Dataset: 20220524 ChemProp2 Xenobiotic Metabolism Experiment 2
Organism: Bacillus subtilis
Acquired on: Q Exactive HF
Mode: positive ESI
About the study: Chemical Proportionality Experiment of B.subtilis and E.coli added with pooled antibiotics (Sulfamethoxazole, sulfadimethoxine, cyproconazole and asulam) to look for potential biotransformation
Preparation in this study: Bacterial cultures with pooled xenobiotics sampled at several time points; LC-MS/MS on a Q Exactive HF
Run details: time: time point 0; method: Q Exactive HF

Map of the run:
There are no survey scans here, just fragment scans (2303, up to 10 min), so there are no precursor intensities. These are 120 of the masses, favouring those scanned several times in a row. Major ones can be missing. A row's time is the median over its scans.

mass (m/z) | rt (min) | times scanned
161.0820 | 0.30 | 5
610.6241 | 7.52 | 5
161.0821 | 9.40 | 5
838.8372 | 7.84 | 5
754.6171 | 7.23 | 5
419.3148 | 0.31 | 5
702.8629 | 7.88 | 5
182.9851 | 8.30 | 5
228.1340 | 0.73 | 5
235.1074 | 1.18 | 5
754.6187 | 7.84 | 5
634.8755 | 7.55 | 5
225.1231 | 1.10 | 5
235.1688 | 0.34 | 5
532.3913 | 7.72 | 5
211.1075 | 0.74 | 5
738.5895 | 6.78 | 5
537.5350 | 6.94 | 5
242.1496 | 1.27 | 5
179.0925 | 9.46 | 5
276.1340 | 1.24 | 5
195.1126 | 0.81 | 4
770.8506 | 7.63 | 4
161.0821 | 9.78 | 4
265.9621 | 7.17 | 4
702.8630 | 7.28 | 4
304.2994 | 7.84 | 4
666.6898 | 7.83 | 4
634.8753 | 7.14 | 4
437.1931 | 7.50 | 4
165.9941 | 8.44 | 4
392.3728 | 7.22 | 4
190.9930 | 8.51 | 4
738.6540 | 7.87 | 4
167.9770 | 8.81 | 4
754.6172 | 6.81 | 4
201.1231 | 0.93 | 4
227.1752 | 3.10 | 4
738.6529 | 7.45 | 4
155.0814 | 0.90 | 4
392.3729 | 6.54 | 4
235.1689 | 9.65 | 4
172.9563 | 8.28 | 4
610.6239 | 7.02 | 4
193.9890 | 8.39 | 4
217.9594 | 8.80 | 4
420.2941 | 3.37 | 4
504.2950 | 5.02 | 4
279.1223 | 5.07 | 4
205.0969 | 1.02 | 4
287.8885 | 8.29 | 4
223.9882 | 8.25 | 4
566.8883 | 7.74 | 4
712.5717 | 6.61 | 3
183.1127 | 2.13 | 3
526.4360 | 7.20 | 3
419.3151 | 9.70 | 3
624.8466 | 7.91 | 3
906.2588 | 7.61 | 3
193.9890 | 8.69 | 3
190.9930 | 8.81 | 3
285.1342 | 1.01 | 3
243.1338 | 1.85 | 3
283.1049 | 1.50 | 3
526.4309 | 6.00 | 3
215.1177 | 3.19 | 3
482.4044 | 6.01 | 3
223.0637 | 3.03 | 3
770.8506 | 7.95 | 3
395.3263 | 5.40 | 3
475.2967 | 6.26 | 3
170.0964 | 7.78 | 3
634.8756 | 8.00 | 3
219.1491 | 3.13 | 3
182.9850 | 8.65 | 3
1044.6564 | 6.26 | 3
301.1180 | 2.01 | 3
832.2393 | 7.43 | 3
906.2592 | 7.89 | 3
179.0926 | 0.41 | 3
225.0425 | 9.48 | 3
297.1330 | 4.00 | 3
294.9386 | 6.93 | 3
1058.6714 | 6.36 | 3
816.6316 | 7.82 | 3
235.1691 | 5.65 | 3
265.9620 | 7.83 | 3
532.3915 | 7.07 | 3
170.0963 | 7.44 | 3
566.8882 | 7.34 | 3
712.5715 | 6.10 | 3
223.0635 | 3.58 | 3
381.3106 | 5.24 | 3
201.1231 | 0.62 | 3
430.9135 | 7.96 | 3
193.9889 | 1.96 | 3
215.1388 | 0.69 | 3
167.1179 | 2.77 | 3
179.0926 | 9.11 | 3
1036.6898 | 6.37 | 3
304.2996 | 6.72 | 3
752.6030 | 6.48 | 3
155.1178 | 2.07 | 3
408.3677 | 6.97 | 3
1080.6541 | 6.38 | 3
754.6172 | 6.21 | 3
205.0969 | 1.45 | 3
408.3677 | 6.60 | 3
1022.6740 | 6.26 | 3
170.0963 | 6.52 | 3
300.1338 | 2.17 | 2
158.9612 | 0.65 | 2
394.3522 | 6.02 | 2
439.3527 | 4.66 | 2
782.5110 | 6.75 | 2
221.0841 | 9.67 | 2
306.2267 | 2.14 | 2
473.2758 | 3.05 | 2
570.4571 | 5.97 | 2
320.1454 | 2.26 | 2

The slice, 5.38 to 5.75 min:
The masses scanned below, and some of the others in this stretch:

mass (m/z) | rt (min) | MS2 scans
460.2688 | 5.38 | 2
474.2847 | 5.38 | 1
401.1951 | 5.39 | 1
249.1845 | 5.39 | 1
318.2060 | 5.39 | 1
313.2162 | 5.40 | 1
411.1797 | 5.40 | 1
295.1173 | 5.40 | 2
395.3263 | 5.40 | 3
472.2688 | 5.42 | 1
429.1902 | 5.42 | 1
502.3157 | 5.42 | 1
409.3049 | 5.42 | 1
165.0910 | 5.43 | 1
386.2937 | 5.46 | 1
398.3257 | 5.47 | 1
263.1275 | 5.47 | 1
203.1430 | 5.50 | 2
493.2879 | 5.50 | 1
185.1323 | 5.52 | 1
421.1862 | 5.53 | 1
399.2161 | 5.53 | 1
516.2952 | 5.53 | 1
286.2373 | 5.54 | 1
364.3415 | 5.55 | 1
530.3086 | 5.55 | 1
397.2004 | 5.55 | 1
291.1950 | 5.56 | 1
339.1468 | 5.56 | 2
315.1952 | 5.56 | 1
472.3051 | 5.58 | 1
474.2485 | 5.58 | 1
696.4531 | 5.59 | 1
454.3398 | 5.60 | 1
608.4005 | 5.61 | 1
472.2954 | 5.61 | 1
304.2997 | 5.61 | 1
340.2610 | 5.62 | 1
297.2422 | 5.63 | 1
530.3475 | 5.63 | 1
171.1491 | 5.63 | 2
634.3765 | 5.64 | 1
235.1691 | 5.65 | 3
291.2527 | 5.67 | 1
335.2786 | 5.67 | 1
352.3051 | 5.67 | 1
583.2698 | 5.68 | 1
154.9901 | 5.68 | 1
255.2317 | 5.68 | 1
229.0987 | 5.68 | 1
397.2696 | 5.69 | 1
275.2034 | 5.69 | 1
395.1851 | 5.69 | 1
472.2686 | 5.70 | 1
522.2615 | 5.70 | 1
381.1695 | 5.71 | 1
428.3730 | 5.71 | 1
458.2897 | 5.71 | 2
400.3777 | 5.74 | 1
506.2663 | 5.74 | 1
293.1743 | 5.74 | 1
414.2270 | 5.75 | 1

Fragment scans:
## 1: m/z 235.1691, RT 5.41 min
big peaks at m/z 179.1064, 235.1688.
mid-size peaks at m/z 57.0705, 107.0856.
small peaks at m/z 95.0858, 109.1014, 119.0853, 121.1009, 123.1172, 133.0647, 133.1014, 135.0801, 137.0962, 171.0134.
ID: Likely formula C15H22O2 ([M+H]+, ion C15H23O2+). Estimated probability 0.89.
Peak assignments: m/z 57.0705 C4H9+; m/z 95.0858 C7H11+; m/z 107.0856 C8H11+; m/z 109.1014 C8H13+; m/z 119.0853 C9H11+; m/z 121.1009 C9H13+; m/z 123.1172 C9H15+; m/z 133.0647 C9H9O+; m/z 133.1014 C10H13+; m/z 135.0801 C9H11O+; m/z 137.0962 C9H13O+ loss of C6H10O; m/z 179.1064 C11H15O2+ loss of C4H8; m/z 235.1688 C15H23O2+ (precursor)

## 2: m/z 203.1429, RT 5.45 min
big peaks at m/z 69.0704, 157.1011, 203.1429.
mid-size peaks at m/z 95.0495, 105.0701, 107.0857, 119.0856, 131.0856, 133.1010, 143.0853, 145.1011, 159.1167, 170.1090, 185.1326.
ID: The ion is C14H19O+. Estimated probability 1.00.
Peak assignments: m/z 69.0704 C5H9+; m/z 95.0495 C6H7O+; m/z 105.0701 C8H9+ loss of C6H10O; m/z 107.0857 C8H11+ loss of C6H8O; m/z 119.0856 C9H11+ loss of C5H8O; m/z 131.0856 C10H11+ loss of C4H8O; m/z 133.1010 C10H13+ loss of C4H6O; m/z 143.0853 C11H11+ loss of C3H8O; m/z 145.1011 C11H13+ loss of C3H6O; m/z 157.1011 C12H13+ loss of C2H6O; m/z 159.1167 C12H15+ loss of C2H4O; m/z 170.1090 C13H14+•; m/z 185.1326 C14H17+ loss of H2O; m/z 203.1429 C14H19O+ (precursor)

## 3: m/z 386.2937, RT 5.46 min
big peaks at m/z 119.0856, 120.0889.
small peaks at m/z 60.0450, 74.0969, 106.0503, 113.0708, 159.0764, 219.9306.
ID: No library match. Formula: undetermined. By mass alone: 119.0856 C9H11+, 74.0969 C4H12N+.

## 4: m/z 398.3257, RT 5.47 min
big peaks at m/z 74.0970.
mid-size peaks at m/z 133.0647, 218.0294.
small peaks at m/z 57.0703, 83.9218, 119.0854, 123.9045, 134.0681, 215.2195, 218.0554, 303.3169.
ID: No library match. Formula: undetermined. By mass alone: 119.0854 C9H11+, 57.0703 C4H9+.

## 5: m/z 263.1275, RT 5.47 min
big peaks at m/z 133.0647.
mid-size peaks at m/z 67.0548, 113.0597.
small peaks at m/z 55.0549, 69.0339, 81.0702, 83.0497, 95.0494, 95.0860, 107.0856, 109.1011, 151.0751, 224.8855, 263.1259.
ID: The ion is C15H19O4+. Estimated probability 1.00. Likely class: Benzene and substituted derivatives.
Peak assignments: m/z 55.0549 C4H7+; m/z 67.0548 C5H7+; m/z 69.0339 C4H5O+; m/z 81.0702 C6H9+; m/z 83.0497 C5H7O+; m/z 95.0494 C6H7O+; m/z 95.0860 C7H11+; m/z 107.0856 C8H11+; m/z 109.1011 C8H13+; m/z 113.0597 C6H9O2+; m/z 133.0647 C9H9O+; m/z 151.0751 C9H11O2+; m/z 263.1259 C15H19O4+ (precursor)

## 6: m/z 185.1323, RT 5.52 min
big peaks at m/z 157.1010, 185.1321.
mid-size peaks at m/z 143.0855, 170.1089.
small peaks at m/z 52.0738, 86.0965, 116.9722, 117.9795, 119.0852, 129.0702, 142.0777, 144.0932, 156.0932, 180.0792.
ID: The ion is C14H17+. Estimated probability 1.00.
Peak assignments: m/z 119.0852 C9H11+ loss of C5H6; m/z 142.0777 C11H10+•; m/z 143.0855 C11H11+ loss of C3H6; m/z 156.0932 C12H12+•; m/z 157.1010 C12H13+ loss of C2H4; m/z 170.1089 C13H14+•; m/z 185.1321 C14H17+ (precursor)

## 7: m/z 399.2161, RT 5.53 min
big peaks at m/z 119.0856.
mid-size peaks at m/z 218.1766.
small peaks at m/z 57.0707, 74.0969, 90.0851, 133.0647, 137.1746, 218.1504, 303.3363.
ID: Ion formula probably C24H31O5+. Estimated probability 0.76.
Peak assignments: m/z 119.0856 C9H11+; m/z 133.0647 C9H9O+

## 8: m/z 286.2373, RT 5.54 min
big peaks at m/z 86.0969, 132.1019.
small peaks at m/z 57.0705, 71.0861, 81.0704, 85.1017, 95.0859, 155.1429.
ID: [M+H]+ of C16H31NO3; a weak lead is 2-(decanoylamino)hexanoic acid, CCCCCCCCCC(=O)NC(CCCC)C(=O)O or something close to it. Estimated probability 0.51. Likely class: Carboxylic acids and derivatives.
Peak assignments: m/z 57.0705 C4H9+; m/z 71.0861 C5H11+; m/z 85.1017 C6H13+; m/z 86.0969 C5H12N+; m/z 132.1019 C6H14NO2+

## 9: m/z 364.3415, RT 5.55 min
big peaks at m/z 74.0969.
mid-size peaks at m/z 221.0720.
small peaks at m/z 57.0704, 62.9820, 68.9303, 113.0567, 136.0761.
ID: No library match. Formula: undetermined. By mass alone: 74.0969 C4H12N+, 57.0704 C4H9+.

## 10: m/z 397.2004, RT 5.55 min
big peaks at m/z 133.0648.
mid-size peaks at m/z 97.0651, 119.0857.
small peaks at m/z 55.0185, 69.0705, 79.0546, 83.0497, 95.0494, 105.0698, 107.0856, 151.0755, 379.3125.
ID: Ion formula probably C24H29O5+. Another ion of the same compound would help confirm this. Estimated probability 0.83.
Peak assignments: m/z 79.0546 C6H7+; m/z 97.0651 C6H9O+; m/z 107.0856 C8H11+; m/z 119.0857 C9H11+; m/z 133.0648 C9H9O+; m/z 151.0755 C9H11O2+

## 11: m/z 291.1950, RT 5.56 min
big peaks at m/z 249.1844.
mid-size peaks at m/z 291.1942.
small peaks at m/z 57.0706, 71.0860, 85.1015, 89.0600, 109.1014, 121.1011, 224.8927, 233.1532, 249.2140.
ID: The ion is C18H27O3+. Estimated probability 0.98.
Peak assignments: m/z 57.0706 C4H9+; m/z 71.0860 C5H11+; m/z 85.1015 C6H13+; m/z 233.1532 C15H21O2+ loss of C3H6O; m/z 249.1844 C16H25O2+ loss of C2H2O; m/z 291.1942 C18H27O3+ (precursor)

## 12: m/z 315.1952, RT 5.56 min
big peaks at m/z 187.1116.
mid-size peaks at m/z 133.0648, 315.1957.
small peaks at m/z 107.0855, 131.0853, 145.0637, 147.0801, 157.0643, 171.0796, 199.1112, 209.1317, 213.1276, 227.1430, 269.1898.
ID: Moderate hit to 1,4a-dimethyl-9-oxo-7-propan-2-yl-3,4,10,10a-tetrahydro-2H-phenanthrene-1-carboxylic acid, CC(C)c1ccc2c(c1)C(=O)CC1C(C)(C(=O)O)CCCC21C; C20H26O3 as [M+H]+. The formula is firmer than the structure. Belongs to Lipids and lipid-like molecules > Prenol lipids.
Peak assignments: m/z 131.0853 C10H11+; m/z 147.0801 C10H11O+; m/z 171.0796 C12H11O+; m/z 187.1116 C13H15O+; m/z 199.1112 C14H15O+; m/z 209.1317 C16H17+; m/z 213.1276 C15H17O+; m/z 227.1430 C16H19O+ loss of C4H8O2; m/z 269.1898 C19H25O+ loss of CH2O2; m/z 315.1957 C20H27O3+ (precursor)

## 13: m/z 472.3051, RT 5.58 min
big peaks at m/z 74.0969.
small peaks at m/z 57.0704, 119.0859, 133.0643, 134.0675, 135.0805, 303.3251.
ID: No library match. Candidate ion formulas, none certain: C28H42NO5+ 0.89. Under C28H42NO5+: fragments: 133.0643 C9H9O+, 119.0859 C9H11+, 74.0969 C4H12N+, 57.0704 C4H9+.

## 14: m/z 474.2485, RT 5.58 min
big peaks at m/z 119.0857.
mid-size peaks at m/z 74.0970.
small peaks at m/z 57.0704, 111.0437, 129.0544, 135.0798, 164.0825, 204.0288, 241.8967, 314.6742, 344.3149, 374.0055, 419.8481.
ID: Ion formula probably C26H36NO7+. Estimated probability 0.76.
Peak assignments: m/z 111.0437 C6H7O2+; m/z 119.0857 C9H11+; m/z 129.0544 C6H9O3+; m/z 135.0798 C9H11O+

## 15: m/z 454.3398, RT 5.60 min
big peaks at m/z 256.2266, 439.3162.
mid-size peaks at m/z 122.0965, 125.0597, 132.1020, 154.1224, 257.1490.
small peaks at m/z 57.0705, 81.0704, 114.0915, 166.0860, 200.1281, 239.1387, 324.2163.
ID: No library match. Formula: undetermined. By mass alone: 154.1224 C9H16NO+, 132.1020 C6H14NO2+, 125.0597 C7H9O2+, 122.0965 C8H12N+, 114.0915 C6H12NO+, 81.0704 C6H9+.

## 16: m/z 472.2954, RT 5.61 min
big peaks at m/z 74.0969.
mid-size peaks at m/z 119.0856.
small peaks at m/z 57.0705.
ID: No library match. Candidate ion formulas, none certain: C30H38N3O2+ 0.58. The first would be C30H37N3O2 as [M+H]+. Under C30H38N3O2+: assigned product ions: 119.0856 C9H11+, 74.0969 C4H12N+, 57.0705 C4H9+.

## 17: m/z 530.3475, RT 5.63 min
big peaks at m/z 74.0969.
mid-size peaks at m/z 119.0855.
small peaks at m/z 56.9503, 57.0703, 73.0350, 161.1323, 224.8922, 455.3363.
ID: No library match. Candidate ion formulas, none certain: C31H48NO6+ 0.82. Under C31H48NO6+: fragments: 161.1323 C12H17+, 119.0855 C9H11+, 74.0969 C4H12N+, 57.0703 C4H9+.

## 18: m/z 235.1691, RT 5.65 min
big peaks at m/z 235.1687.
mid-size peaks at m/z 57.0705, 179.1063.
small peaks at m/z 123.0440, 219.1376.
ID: Likely 3,5-Ditert-butyl-4-hydroxybenzaldehyde, CC(C)(C)c1cc(C=O)cc(C(C)(C)C)c1O (C15H22O2, [M+H]+). Estimated probability 0.88.
Possible structures for C15H22O2 [M+H]+ (probability): 0.88 3,5-Ditert-butyl-4-hydroxybenzaldehyde, CC(C)(C)c1cc(C=O)cc(C(C)(C)C)c1O; 0.06 3,5-Di-tert-butylsalicylaldehyde, CC(C)(C)c1cc(C=O)c(O)c(C(C)(C)C)c1; 0.06 none of these
Peak assignments: m/z 57.0705 C4H9+ (piece *C(C)(C)C); m/z 123.0440 C7H7O2+; m/z 179.1063 C11H15O2+ (piece *c1cc(C=O)cc(C(C)(C)C)c1O); m/z 235.1687 C15H23O2+ (precursor)

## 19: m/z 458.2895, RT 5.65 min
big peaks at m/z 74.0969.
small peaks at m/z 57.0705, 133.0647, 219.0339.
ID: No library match. Candidate ion formulas, none certain: C27H40NO5+ 0.83. Under C27H40NO5+: fragments: 133.0647 C9H9O+, 74.0969 C4H12N+, 57.0705 C4H9+.

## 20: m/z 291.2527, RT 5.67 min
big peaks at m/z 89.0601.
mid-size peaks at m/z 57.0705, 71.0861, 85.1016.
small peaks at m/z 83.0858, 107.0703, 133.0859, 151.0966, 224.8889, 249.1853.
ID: [M+H]+ of C16H34O4; a weak lead is 2-[2-(2-decoxyethoxy)ethoxy]ethanol, CCCCCCCCCCOCCOCCOCCO or something close to it. Estimated probability 0.54. Likely class: Organooxygen compounds.
Peak assignments: m/z 57.0705 C4H9+; m/z 71.0861 C5H11+; m/z 85.1016 C6H13+; m/z 107.0703 C4H11O3+; m/z 151.0966 C6H15O4+

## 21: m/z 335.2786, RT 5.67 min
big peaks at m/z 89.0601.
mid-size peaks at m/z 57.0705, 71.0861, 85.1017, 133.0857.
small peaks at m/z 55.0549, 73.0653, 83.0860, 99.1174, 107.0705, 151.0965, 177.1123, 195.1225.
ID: [M+H]+ of C18H38O5; a weak lead is 2-[2-[2-(2-decoxyethoxy)ethoxy]ethoxy]ethanol, CCCCCCCCCCOCCOCCOCCOCCO or something close to it. Estimated probability 0.70. Likely class: Organooxygen compounds.
Peak assignments: m/z 57.0705 C4H9+; m/z 71.0861 C5H11+; m/z 85.1017 C6H13+; m/z 107.0705 C4H11O3+; m/z 195.1225 C8H19O5+

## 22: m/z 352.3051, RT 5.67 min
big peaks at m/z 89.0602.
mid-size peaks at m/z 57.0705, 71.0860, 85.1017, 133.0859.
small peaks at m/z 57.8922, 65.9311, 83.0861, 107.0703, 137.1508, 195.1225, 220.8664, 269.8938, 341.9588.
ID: Comes out with scan 21, and together they fit one molecule, C18H38O5, as [M+H]+ there and [M+NH4]+ here. [M+NH4]+ of C18H38O5; a weak lead is 2-[2-[2-(2-decoxyethoxy)ethoxy]ethoxy]ethanol, CCCCCCCCCCOCCOCCOCCOCCO or something close to it. Estimated probability 0.57. Likely class: Organooxygen compounds.
Peak assignments: m/z 57.0705 C4H9+; m/z 71.0860 C5H11+; m/z 83.0861 C6H11+; m/z 85.1017 C6H13+; m/z 107.0703 C4H11O3+; m/z 195.1225 C8H19O5+

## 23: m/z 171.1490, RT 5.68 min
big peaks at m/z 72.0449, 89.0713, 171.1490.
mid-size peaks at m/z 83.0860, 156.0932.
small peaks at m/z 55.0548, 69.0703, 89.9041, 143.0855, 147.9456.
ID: Likely formula C9H18N2O ([M+H]+, ion C9H19N2O+). Estimated probability 0.89.
Possible structures for C9H18N2O [M+H]+ (probability): 0.28 3-Cyclohexyl-1,1-dimethylurea, CN(C)C(=O)NC1CCCCC1; 0.72 none of these
Peak assignments: m/z 55.0548 C4H7+; m/z 69.0703 C5H9+; m/z 72.0449 C3H6NO+ loss of C6H13N; m/z 83.0860 C6H11+ loss of C3H8N2O; m/z 89.0713 C3H9N2O+ loss of C6H10; m/z 171.1490 C9H19N2O+ (precursor)

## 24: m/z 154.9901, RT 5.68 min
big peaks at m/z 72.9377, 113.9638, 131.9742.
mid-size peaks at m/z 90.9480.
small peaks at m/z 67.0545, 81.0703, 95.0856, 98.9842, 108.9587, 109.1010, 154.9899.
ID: Likely inorganic or metal-containing ion. Estimated probability 0.80.

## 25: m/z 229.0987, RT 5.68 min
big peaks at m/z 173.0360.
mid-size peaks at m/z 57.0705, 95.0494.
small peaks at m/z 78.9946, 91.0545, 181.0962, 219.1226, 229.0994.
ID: Likely formula C11H17O3P ([M+H]+, ion C11H18O3P+). Estimated probability 0.84. Likely class: Benzene and substituted derivatives.
Possible structures for C11H17O3P [M+H]+ (probability): 0.10 (4-tert-butylphenoxy)-methylphosphinic acid, CC(C)(C)c1ccc(OP(C)(=O)O)cc1; 0.05 [butoxy(methyl)phosphoryl]oxybenzene, CCCCOP(C)(=O)Oc1ccccc1; 0.85 none of these
Peak assignments: m/z 57.0705 C4H9+; m/z 91.0545 C7H7+; m/z 173.0360 C7H10O3P+ loss of C4H8; m/z 229.0994 C11H18O3P+ (precursor)

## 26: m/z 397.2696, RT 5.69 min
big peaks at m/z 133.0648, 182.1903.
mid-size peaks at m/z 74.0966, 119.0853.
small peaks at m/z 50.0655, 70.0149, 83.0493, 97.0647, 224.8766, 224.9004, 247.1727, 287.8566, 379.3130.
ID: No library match. Candidate ion formulas, none certain: C21H37N2O5+ 0.75. The first would be C21H36N2O5 as [M+H]+. Under C21H37N2O5+: fragments: 182.1903 C12H24N+, 133.0648 C9H9O+, 119.0853 C9H11+, 97.0647 C6H9O+, 83.0493 C5H7O+, 74.0966 C4H12N+.

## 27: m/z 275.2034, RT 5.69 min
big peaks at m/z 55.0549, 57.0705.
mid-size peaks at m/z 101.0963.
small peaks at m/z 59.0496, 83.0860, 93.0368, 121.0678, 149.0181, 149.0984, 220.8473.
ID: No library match. Formula: undetermined. By mass alone: 101.0963 C6H13O+, 83.0860 C6H11+.

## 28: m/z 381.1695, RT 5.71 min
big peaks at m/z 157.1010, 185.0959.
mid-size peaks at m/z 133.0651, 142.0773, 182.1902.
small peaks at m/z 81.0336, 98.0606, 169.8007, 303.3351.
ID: Ion formula probably C23H25O5+. Estimated probability 0.69.
Peak assignments: m/z 81.0336 C5H5O+; m/z 133.0651 C9H9O+; m/z 142.0773 C11H10+•; m/z 157.1010 C12H13+; m/z 185.0959 C13H13O+

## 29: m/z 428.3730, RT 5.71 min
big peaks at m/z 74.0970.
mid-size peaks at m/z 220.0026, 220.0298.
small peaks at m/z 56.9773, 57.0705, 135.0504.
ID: Ion formula probably C25H50NO4+. Estimated probability 0.85.
Peak assignments: m/z 57.0705 C4H9+; m/z 74.0970 C4H12N+

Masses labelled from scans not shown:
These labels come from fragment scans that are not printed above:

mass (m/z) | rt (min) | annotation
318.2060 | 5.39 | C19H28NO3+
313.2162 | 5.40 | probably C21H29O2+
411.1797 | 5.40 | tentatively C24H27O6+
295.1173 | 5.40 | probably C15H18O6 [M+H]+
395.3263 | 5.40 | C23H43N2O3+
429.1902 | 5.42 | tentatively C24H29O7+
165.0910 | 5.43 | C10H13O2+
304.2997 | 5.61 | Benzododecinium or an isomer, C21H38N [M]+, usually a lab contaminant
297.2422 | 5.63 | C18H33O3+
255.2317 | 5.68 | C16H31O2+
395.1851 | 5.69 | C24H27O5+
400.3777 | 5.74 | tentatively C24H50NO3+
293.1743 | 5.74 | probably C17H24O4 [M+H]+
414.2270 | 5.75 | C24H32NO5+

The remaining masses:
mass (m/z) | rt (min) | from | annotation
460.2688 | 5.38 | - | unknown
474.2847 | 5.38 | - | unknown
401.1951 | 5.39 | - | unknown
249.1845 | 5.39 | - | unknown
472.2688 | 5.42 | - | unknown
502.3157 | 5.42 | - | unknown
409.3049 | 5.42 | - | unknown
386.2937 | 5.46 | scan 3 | unknown
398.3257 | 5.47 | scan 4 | unknown
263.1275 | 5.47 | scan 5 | C15H19O4+
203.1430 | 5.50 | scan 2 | C14H19O+
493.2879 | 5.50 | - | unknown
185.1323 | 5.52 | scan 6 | C14H17+
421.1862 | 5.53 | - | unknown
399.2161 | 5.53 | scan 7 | tentatively C24H31O5+
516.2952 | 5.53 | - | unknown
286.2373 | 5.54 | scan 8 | tentatively 2-(decanoylamino)hexanoic acid or an isomer, C16H31NO3 [M+H]+
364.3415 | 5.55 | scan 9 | unknown
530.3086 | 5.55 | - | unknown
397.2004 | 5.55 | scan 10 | tentatively C24H29O5+
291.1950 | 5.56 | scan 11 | C18H27O3+
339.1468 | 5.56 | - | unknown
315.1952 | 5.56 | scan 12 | tentatively 1,4a-dimethyl-9-oxo-7-propan-2-yl-3,4,10,10a-tetrahydro-2H-phenanthrene-1-carboxylic acid or an isomer, C20H26O3 [M+H]+
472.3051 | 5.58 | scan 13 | unknown
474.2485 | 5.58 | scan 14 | tentatively C26H36NO7+
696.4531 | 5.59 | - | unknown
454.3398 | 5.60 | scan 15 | unknown
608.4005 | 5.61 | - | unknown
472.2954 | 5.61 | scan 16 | unknown
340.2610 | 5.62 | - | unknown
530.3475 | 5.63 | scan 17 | unknown
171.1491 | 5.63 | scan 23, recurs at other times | probably C9H18N2O [M+H]+ (perhaps background, or a peak's tail)
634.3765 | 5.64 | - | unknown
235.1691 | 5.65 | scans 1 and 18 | likely 3,5-Ditert-butyl-4-hydroxybenzaldehyde, C15H22O2 [M+H]+, usually a lab contaminant
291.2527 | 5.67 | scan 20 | tentatively 2-[2-(2-decoxyethoxy)ethoxy]ethanol or an isomer, C16H34O4 [M+H]+, usually a lab contaminant
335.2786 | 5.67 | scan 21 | tentatively 2-[2-[2-(2-decoxyethoxy)ethoxy]ethoxy]ethanol or an isomer, C18H38O5 [M+H]+, usually a lab contaminant
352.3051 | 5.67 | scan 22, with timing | probably [M+NH4]+ of the molecule that gives 335.2786 (C18H38O5), usually a lab contaminant
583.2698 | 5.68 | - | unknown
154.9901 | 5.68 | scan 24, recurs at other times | probably an inorganic or metal-containing ion (perhaps background, or a peak's tail)
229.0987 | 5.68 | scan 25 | probably C11H17O3P [M+H]+
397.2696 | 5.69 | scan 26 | unknown
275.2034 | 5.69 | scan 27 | unknown
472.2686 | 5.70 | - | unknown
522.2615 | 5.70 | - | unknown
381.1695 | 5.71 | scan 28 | tentatively C23H25O5+
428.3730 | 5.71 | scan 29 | tentatively C25H50NO4+
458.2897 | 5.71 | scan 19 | unknown
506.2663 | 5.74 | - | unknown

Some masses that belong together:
- At 5.67 min, 2 masses probably come from one molecule, tentatively 2-[2-[2-(2-decoxyethoxy)ethoxy]ethoxy]ethanol or an isomer (C18H38O5), usually a lab contaminant: 335.2786 [M+H]+ and 352.3051 [M+NH4]+.